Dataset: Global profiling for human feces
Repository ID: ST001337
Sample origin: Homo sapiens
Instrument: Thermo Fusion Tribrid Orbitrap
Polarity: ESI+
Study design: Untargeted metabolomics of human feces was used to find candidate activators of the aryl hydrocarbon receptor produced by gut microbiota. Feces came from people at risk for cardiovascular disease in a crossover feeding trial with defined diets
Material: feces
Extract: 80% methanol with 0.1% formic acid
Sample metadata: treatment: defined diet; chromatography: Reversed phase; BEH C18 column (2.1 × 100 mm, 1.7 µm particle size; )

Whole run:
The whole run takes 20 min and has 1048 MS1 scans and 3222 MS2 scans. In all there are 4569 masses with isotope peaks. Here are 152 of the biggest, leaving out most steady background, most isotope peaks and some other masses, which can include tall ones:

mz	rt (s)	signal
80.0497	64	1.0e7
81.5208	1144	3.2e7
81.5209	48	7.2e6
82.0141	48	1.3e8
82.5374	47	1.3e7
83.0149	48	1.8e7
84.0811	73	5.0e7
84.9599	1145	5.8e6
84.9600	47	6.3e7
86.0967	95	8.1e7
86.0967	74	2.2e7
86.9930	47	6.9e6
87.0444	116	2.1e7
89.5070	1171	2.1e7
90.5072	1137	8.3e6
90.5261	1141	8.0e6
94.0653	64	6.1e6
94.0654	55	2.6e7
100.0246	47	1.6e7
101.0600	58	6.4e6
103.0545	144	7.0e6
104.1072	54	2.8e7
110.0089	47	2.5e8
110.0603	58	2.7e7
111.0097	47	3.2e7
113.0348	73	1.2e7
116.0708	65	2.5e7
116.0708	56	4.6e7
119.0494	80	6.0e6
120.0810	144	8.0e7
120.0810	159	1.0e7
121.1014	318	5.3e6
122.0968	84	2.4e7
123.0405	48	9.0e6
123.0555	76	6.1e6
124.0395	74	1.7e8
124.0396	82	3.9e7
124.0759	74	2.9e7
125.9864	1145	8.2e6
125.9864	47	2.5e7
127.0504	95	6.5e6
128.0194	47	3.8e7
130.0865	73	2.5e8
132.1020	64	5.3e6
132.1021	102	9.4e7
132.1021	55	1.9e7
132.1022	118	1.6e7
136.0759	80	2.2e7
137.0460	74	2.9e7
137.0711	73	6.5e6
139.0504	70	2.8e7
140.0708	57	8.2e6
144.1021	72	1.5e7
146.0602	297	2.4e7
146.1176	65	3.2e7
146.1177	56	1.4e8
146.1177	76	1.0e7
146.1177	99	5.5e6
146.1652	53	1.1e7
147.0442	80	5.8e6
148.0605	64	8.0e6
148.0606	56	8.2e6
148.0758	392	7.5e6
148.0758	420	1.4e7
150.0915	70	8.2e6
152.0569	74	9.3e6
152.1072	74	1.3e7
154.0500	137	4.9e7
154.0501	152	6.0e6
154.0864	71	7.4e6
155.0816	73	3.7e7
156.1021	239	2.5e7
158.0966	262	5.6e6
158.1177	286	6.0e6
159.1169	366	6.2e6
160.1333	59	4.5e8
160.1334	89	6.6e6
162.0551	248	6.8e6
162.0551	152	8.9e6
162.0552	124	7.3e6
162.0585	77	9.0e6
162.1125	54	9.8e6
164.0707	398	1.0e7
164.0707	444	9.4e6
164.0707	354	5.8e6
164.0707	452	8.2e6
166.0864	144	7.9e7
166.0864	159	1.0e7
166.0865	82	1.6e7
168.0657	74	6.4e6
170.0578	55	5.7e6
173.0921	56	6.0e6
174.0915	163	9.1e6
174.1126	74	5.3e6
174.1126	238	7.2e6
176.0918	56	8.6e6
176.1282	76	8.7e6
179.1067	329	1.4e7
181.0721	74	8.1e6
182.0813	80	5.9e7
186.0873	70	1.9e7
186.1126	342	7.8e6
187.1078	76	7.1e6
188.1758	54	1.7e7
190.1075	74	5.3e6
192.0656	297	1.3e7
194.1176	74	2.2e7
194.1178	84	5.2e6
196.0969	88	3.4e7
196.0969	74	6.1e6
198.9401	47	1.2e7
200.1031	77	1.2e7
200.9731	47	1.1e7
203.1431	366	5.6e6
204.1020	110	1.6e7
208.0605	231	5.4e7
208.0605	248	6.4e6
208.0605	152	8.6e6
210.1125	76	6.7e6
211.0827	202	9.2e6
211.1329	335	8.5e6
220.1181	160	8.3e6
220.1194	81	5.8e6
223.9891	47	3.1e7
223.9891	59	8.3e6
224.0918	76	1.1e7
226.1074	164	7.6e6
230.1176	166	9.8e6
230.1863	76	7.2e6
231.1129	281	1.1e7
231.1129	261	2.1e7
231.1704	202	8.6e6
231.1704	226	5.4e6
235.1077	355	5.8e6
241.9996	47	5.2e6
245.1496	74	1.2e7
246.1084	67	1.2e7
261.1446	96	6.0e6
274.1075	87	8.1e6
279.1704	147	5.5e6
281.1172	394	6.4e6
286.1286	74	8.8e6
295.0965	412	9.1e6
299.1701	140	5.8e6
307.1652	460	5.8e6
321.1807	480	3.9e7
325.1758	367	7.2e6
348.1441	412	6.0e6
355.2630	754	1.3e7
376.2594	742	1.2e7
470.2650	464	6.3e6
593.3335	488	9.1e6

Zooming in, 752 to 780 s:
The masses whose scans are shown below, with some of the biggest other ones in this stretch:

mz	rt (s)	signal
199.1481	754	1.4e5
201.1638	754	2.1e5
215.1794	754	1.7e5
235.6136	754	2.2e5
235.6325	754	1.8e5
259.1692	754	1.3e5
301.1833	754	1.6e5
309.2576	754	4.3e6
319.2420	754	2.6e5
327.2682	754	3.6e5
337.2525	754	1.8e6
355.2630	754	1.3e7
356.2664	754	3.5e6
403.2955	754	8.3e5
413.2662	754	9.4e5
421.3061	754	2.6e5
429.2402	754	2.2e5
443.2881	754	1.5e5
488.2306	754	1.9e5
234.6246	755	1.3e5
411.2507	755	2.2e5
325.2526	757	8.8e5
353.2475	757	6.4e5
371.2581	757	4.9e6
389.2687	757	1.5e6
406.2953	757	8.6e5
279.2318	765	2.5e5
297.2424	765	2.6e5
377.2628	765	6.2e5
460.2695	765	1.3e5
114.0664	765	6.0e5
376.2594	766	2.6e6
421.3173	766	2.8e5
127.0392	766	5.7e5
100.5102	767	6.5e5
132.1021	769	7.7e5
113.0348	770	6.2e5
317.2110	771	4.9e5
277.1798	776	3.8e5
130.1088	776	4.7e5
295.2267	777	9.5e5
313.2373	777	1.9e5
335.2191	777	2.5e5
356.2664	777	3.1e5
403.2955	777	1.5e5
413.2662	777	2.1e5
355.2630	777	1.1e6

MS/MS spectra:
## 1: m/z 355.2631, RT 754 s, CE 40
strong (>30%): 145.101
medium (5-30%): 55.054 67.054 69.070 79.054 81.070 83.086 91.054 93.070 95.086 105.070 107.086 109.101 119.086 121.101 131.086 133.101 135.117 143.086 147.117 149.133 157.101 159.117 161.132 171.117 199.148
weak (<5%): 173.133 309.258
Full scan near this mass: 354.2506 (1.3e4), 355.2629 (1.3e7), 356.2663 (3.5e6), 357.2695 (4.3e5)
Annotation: The ion is C24H35O2+.
Fragment ions:
  55.054 C4H7+
  67.054 C5H7+
  69.070 C5H9+
  79.054 C6H7+
  81.070 C6H9+
  83.086 C6H11+
  91.054 C7H7+
  93.070 C7H9+
  95.086 C7H11+
  105.070 C8H9+
  107.086 C8H11+
  109.101 C8H13+
  119.086 C9H11+
  121.101 C9H13+
  131.086 C10H11+
  133.101 C10H13+
  135.117 C10H15+
  143.086 C11H11+
  145.101 C11H13+
  147.117 C11H15+
  149.133 C11H17+
  157.101 C12H13+
  159.117 C12H15+
  161.132 C12H17+
  171.117 C13H15+
  173.133 C13H17+
  199.148 C15H19+
  309.258 C23H33+

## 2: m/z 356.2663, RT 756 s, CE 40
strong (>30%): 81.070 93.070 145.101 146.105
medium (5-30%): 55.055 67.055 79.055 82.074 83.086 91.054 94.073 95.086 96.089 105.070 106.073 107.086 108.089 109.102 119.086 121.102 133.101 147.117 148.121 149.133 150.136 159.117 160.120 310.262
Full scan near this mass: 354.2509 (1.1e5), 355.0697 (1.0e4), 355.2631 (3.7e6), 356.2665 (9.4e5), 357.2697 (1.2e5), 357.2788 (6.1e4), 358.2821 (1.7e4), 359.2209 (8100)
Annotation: [M+H-2H2O]+ of C24H38O4; best candidate, uncertain: 12-Ketolithocholic acid, CC(CCC(=O)O)C1CCC2C3CCC4CC(O)CCC4(C)C3CC(=O)C12C. Class: Steroids and steroid derivatives. What was isolated is the M+1 isotope of that ion.

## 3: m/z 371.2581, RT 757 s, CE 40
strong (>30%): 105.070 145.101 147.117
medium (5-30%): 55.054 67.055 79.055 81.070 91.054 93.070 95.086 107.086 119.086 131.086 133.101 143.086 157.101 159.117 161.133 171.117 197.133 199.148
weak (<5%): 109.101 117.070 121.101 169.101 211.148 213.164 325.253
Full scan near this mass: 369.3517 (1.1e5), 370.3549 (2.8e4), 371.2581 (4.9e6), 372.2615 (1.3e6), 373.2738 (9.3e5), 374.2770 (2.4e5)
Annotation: The ion is C24H35O3+.
Fragment ions:
  55.054 C4H7+
  67.055 C5H7+
  79.055 C6H7+
  81.070 C6H9+
  91.054 C7H7+
  93.070 C7H9+
  95.086 C7H11+
  105.070 C8H9+
  107.086 C8H11+
  109.101 C8H13+
  119.086 C9H11+
  131.086 C10H11+
  133.101 C10H13+
  143.086 C11H11+
  145.101 C11H13+
  147.117 C11H15+
  157.101 C12H13+
  159.117 C12H15+
  161.133 C12H17+
  169.101 C13H13+
  171.117 C13H15+
  197.133 C15H17+
  199.148 C15H19+
  211.148 C16H19+
  213.164 C16H21+

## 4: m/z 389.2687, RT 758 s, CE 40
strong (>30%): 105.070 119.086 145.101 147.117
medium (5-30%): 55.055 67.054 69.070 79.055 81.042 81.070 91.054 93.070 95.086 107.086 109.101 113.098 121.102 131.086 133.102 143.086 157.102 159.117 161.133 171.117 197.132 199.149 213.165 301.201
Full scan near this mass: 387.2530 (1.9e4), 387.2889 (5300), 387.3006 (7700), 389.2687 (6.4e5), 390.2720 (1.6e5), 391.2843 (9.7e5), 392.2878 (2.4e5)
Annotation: The ion is C24H37O4+.
Ranked candidates for C24H36O4 [M+H]+:
  3,12-Diketocholanic acid, CC(CCC(=O)O)C1CCC2C3CCC4CC(=O)CCC4(C)C3CC(=O)C12C, p=0.20
  something else, p=0.80
Fragment ions:
  55.055 C4H7+
  67.054 C5H7+
  69.070 C5H9+
  79.055 C6H7+
  81.070 C6H9+
  91.054 C7H7+
  93.070 C7H9+
  95.086 C7H11+
  105.070 C8H9+
  107.086 C8H11+
  109.101 C8H13+
  119.086 C9H11+
  121.102 C9H13+
  131.086 C10H11+
  133.102 C10H13+
  143.086 C11H11+
  145.101 C11H13+
  147.117 C11H15+
  157.102 C12H13+
  159.117 C12H15+
  161.133 C12H17+
  171.117 C13H15+
  199.149 C15H19+
  213.165 C16H21+

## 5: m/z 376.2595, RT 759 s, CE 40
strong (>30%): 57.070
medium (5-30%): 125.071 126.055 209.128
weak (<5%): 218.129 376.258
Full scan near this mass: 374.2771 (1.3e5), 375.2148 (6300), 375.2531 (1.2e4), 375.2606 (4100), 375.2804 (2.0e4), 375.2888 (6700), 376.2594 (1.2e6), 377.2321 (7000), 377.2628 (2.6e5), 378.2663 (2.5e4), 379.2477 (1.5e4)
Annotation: [M+H]+ of C21H33N3O3; best candidate, uncertain: CC(C)(C)C(=O)Nc1cc(NC(=O)C(C)(C)C)cc(NC(=O)C(C)(C)C)c1.
Ranked candidates for C21H33N3O3 [M+H]+:
  CC(C)(C)C(=O)Nc1cc(NC(=O)C(C)(C)C)cc(NC(=O)C(C)(C)C)c1, p=0.66
  CC(C)CC(=O)Nc1cc(NC(=O)C(C)(C)C)cc(NC(=O)C(C)(C)C)c1, p=0.07
  CC(C)(C)C(=O)Nc1cccc(NC(=O)C(C)(C)C)c1NC(=O)C(C)(C)C, p=0.03
  CC(C)(C)C(=O)Nc1ccc(NC(=O)C(C)(C)C)c(NC(=O)C(C)(C)C)c1, p=0.03
  something else, p=0.21
Fragment ions:
  57.070 C4H9+
  125.071 C6H9N2O+
  126.055 C6H8NO2+
  209.128 C11H17N2O2+
  376.258 C21H34N3O3+ (precursor)

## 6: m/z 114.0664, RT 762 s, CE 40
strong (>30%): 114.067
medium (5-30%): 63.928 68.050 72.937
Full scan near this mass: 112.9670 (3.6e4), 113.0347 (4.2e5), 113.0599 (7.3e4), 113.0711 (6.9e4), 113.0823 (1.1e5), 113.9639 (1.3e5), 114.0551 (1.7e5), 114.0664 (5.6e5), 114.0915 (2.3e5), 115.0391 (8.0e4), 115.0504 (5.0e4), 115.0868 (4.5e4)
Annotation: Likely formula C4H7N3O ([M+H]+, ion C4H8N3O+). The spectrum may be mixed.

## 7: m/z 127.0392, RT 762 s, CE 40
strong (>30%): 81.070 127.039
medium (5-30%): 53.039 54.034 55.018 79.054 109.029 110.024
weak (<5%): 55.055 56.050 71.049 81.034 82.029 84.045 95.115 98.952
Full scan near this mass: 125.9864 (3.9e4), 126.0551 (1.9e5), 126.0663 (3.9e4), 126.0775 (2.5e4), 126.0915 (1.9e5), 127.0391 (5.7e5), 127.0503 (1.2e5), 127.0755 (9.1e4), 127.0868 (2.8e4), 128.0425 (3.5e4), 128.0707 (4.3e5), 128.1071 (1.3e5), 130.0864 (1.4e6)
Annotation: The ion is C6H7O3+.

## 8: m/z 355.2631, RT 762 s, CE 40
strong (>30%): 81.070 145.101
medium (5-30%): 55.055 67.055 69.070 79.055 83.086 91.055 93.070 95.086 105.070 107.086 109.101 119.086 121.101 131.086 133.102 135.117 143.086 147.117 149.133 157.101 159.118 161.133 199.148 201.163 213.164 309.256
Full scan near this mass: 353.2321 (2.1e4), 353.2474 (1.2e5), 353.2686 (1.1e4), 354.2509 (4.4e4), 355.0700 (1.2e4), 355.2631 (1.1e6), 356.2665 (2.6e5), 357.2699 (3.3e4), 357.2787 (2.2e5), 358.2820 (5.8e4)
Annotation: [M+H-2H2O]+ of C24H38O4; best candidate, uncertain: 12-Ketolithocholic acid, CC(CCC(=O)O)C1CCC2C3CCC4CC(O)CCC4(C)C3CC(=O)C12C. Class: Steroids and steroid derivatives.
Ranked candidates for C24H38O4 [M+H-2H2O]+:
  12-Ketolithocholic acid, CC(CCC(=O)O)C1CCC2C3CCC4CC(O)CCC4(C)C3CC(=O)C12C, p=0.64
  something else, p=0.36
Fragment ions:
  55.055 C4H7+
  67.055 C5H7+
  69.070 C5H9+
  79.055 C6H7+
  81.070 C6H9+
  83.086 C6H11+
  91.055 C7H7+
  93.070 C7H9+
  95.086 C7H11+
  105.070 C8H9+
  107.086 C8H11+
  109.101 C8H13+
  119.086 C9H11+
  121.101 C9H13+
  131.086 C10H11+
  133.102 C10H13+
  135.117 C10H15+
  143.086 C11H11+
  145.101 C11H13+
  147.117 C11H15+
  149.133 C11H17+
  157.101 C12H13+
  159.118 C12H15+
  161.133 C12H17+
  199.148 C15H19+
  201.163 C15H21+
  213.164 C16H21+

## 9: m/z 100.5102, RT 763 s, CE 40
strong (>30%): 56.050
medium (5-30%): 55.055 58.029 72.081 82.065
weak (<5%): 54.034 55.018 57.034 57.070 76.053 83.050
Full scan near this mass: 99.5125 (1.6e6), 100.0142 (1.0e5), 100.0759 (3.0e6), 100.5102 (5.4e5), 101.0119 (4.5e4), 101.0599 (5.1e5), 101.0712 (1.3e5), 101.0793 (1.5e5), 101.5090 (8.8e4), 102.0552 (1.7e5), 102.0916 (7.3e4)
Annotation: No confident match or formula. The spectrum may be mixed.

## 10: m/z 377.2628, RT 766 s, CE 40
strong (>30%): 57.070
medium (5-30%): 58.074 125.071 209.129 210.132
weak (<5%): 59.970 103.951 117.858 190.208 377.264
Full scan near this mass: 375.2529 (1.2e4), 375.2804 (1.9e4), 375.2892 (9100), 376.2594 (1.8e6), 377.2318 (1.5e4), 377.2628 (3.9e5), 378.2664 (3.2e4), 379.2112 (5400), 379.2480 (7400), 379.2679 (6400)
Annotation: [M+H]+ of C21H33N3O3; best candidate, uncertain: CC(C)(C)C(=O)Nc1cc(NC(=O)C(C)(C)C)cc(NC(=O)C(C)(C)C)c1. What was isolated is the M+1 isotope of that ion.

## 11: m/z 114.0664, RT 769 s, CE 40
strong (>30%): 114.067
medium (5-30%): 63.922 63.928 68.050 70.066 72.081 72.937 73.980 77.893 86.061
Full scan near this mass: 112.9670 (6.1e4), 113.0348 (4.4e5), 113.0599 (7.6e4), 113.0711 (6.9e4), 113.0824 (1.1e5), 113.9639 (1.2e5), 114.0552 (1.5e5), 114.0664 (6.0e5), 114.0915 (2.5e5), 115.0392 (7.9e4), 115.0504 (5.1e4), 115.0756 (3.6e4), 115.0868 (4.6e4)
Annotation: The ion is C4H8N3O+. This scan alone may not settle the call.

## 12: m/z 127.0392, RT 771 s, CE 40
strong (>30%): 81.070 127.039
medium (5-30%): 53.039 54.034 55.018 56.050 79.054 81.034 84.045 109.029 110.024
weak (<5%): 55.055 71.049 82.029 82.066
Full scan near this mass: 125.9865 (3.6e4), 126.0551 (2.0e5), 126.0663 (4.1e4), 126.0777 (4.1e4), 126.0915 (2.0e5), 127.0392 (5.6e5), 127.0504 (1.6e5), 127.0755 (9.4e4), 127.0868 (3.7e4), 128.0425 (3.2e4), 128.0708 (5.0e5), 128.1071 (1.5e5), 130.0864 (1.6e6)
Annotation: The ion is C6H7O3+.

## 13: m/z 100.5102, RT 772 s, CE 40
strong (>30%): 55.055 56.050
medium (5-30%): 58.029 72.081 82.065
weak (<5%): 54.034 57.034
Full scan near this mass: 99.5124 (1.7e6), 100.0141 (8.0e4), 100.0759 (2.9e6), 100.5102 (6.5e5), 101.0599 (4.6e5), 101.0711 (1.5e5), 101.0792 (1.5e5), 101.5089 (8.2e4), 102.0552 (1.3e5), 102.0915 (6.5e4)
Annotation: No confident match or formula. The spectrum may be mixed.

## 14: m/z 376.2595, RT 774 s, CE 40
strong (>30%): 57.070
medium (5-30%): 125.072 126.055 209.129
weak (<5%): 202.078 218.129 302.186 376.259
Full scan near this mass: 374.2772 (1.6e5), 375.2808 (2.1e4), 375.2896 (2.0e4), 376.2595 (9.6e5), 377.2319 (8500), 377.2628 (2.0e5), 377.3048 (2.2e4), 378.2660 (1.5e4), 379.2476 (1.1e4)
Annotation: [M+H]+ of C21H33N3O3; best candidate, uncertain: CC(C)(C)C(=O)Nc1cc(NC(=O)C(C)(C)C)cc(NC(=O)C(C)(C)C)c1.
Ranked candidates for C21H33N3O3 [M+H]+:
  CC(C)(C)C(=O)Nc1cc(NC(=O)C(C)(C)C)cc(NC(=O)C(C)(C)C)c1, p=0.66
  CC(C)CC(=O)Nc1cc(NC(=O)C(C)(C)C)cc(NC(=O)C(C)(C)C)c1, p=0.07
  CC(C)(C)C(=O)Nc1cccc(NC(=O)C(C)(C)C)c1NC(=O)C(C)(C)C, p=0.03
  CC(C)(C)C(=O)Nc1ccc(NC(=O)C(C)(C)C)c(NC(=O)C(C)(C)C)c1, p=0.03
  something else, p=0.21
Fragment ions:
  57.070 C4H9+
  125.072 C6H9N2O+
  126.055 C6H8NO2+
  209.129 C11H17N2O2+
  376.259 C21H34N3O3+ (precursor)

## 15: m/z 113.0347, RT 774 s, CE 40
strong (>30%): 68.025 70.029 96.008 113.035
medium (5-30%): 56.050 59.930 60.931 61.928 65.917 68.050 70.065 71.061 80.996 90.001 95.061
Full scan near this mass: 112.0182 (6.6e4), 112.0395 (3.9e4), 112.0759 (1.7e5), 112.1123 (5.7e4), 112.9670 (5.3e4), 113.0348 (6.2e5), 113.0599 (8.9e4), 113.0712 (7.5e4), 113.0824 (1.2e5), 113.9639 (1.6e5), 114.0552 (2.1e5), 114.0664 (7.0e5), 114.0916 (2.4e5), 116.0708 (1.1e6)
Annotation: [M+H]+ of C4H4N2O2; best candidate, uncertain: Uracil, O=c1cc[nH]c(=O)[nH]1.
Ranked candidates for C4H4N2O2 [M+H]+:
  Uracil, O=c1cc[nH]c(=O)[nH]1, p=0.51
  4-iminooxazin-3-one, N=c1cco[nH]c1=O, p=0.06
  something else, p=0.43
Fragment ions:
  70.029 C3H4NO+
  96.008 C4H2NO2+
  113.035 C4H5N2O2+ (precursor)

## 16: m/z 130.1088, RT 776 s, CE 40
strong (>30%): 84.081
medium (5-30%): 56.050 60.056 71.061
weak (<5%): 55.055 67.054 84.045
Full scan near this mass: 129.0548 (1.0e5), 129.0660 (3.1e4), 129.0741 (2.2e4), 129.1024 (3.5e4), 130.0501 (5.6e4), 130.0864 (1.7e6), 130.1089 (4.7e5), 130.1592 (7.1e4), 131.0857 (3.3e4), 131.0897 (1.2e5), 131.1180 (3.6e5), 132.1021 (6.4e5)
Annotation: Likely formula C4H11N5 ([M+H]+, ion C4H12N5+). Much of the strong signal is not assigned to this ion. The spectrum may be mixed.

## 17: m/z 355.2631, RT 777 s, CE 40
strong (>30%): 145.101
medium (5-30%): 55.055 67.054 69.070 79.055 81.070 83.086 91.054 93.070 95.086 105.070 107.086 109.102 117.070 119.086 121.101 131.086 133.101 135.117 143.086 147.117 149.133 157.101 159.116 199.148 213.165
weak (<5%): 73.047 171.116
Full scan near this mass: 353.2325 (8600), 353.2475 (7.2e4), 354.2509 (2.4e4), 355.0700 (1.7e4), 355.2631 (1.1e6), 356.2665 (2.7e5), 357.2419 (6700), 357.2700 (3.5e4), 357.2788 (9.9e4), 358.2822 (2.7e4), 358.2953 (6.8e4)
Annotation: The ion is C24H35O2+. Class: Steroids and steroid derivatives.
Ranked candidates for C24H38O4 [M+H-2H2O]+:
  Apocholic acid, CC(CCC(=O)O)C1CCC2=C3CCC4CC(O)CCC4(C)C3CC(O)C21C, p=0.17
  CC(CCC(=O)O)C1CCC2C3C(O)CC4CCC=CC4(C)C3CC(O)C12C, p=0.11
  something else, p=0.72
Fragment ions:
  55.055 C4H7+
  67.054 C5H7+
  69.070 C5H9+
  79.055 C6H7+
  81.070 C6H9+
  83.086 C6H11+
  91.054 C7H7+
  93.070 C7H9+
  95.086 C7H11+
  105.070 C8H9+
  107.086 C8H11+
  109.102 C8H13+
  117.070 C9H9+
  119.086 C9H11+
  121.101 C9H13+
  131.086 C10H11+
  133.101 C10H13+
  135.117 C10H15+
  143.086 C11H11+
  145.101 C11H13+
  147.117 C11H15+
  149.133 C11H17+
  157.101 C12H13+
  159.116 C12H15+
  171.116 C13H15+
  199.148 C15H19+
  213.165 C16H21+

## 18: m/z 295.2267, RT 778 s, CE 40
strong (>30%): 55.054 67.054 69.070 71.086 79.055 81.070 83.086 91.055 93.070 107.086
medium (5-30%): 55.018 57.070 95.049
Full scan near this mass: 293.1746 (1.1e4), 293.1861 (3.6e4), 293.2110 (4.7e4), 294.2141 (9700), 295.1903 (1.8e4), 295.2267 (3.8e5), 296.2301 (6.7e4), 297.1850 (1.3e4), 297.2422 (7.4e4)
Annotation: The ion is C18H31O3+.
Fragment ions:
  55.018 C3H3O+
  55.054 C4H7+
  57.070 C4H9+
  67.054 C5H7+
  69.070 C5H9+
  71.086 C5H11+
  79.055 C6H7+
  81.070 C6H9+
  83.086 C6H11+
  91.055 C7H7+
  93.070 C7H9+
  95.049 C6H7O+
  107.086 C8H11+

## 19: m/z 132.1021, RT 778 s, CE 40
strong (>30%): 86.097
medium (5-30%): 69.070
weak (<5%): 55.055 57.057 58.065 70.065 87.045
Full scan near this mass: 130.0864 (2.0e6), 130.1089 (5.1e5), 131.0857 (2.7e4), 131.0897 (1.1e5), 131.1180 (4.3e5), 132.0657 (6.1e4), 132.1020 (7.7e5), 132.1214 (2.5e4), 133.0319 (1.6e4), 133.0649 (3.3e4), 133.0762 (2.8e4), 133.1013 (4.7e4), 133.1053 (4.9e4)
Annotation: [M+H]+ of C6H13NO2; a weak lead is Isoleucine, CCC(C)C(N)C(=O)O or something close to it.
Ranked candidates for C6H13NO2 [M+H]+:
  Isoleucine, CCC(C)C(N)C(=O)O, p=0.26
  Leucine, CC(C)CC(N)C(=O)O, p=0.09
  Norleucine, CCCCC(N)C(=O)O, p=0.03
  something else, p=0.62
Fragment ions:
  55.055 C4H7+
  69.070 C5H9+
  86.097 C5H12N+

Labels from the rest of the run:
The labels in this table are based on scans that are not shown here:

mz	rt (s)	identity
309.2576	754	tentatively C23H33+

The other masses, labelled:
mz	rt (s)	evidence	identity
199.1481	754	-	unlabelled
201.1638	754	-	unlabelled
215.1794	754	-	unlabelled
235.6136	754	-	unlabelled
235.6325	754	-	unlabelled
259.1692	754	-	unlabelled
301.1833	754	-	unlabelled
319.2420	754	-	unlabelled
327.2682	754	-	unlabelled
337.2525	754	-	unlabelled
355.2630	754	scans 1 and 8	tentatively 12-Ketolithocholic acid, C24H38O4 [M+H-2H2O]+
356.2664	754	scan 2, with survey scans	probably an isotope peak of 355.2630
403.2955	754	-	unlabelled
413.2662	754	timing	probably [M+Na]+ of the molecule that gives 355.2630 (tentatively 12-Ketolithocholic acid)
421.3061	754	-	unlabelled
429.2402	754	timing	probably [M+K]+ of the molecule that gives 355.2630 (tentatively 12-Ketolithocholic acid)
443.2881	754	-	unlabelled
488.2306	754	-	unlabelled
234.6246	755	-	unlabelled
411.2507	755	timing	probably [M+Na]+ of the molecule that gives 389.2687 (C24H36O4)
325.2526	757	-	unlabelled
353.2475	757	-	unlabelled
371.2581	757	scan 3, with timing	probably [M+H-H2O]+ of the molecule that gives 389.2687 (C24H36O4)
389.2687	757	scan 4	C24H37O4+, which with 411.2507, 406.2953 and 371.2581 fits [M+H]+ of C24H36O4
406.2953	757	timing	probably [M+NH4]+ of the molecule that gives 389.2687 (C24H36O4)
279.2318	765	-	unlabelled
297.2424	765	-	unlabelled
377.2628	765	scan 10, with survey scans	probably an isotope peak of 376.2594
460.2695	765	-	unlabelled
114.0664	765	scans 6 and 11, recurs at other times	probably C4H7N3O [M+H]+ (the spectrum may be mixed) (perhaps background, or a peak's tail)
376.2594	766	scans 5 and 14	tentatively CC(C)(C)C(=O)Nc1cc(NC(=O)C(C)(C)C)cc(NC(=O)C(C)(C)C)c1, C21H33N3O3 [M+H]+, usually a lab contaminant
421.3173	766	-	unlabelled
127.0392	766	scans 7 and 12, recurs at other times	probably C6H7O3+ (perhaps background, or a peak's tail)
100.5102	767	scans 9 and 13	unlabelled
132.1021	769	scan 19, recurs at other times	tentatively Isoleucine or an isomer, C6H13NO2 [M+H]+ (perhaps background, or a peak's tail)
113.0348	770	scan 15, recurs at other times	tentatively Uracil, C4H4N2O2 [M+H]+ (perhaps background, or a peak's tail)
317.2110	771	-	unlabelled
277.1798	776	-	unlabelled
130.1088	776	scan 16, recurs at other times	probably C4H11N5 [M+H]+ (the spectrum may be mixed) (perhaps background, or a peak's tail)
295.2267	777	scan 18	C18H31O3+
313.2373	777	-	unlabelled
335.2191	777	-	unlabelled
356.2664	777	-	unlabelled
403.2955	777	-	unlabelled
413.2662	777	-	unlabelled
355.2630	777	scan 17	C24H35O2+

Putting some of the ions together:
- At 754 s, 3 masses probably come from one molecule, tentatively 12-Ketolithocholic acid (C24H38O4): 355.2630 [M+H-2H2O]+, 413.2662 [M+Na]+ and 429.2402 [M+K]+.
- At 757 s, 4 masses probably come from one molecule, C24H36O4: 389.2687 [M+H]+, 411.2507 [M+Na]+, 406.2953 [M+NH4]+ and 371.2581 [M+H-H2O]+.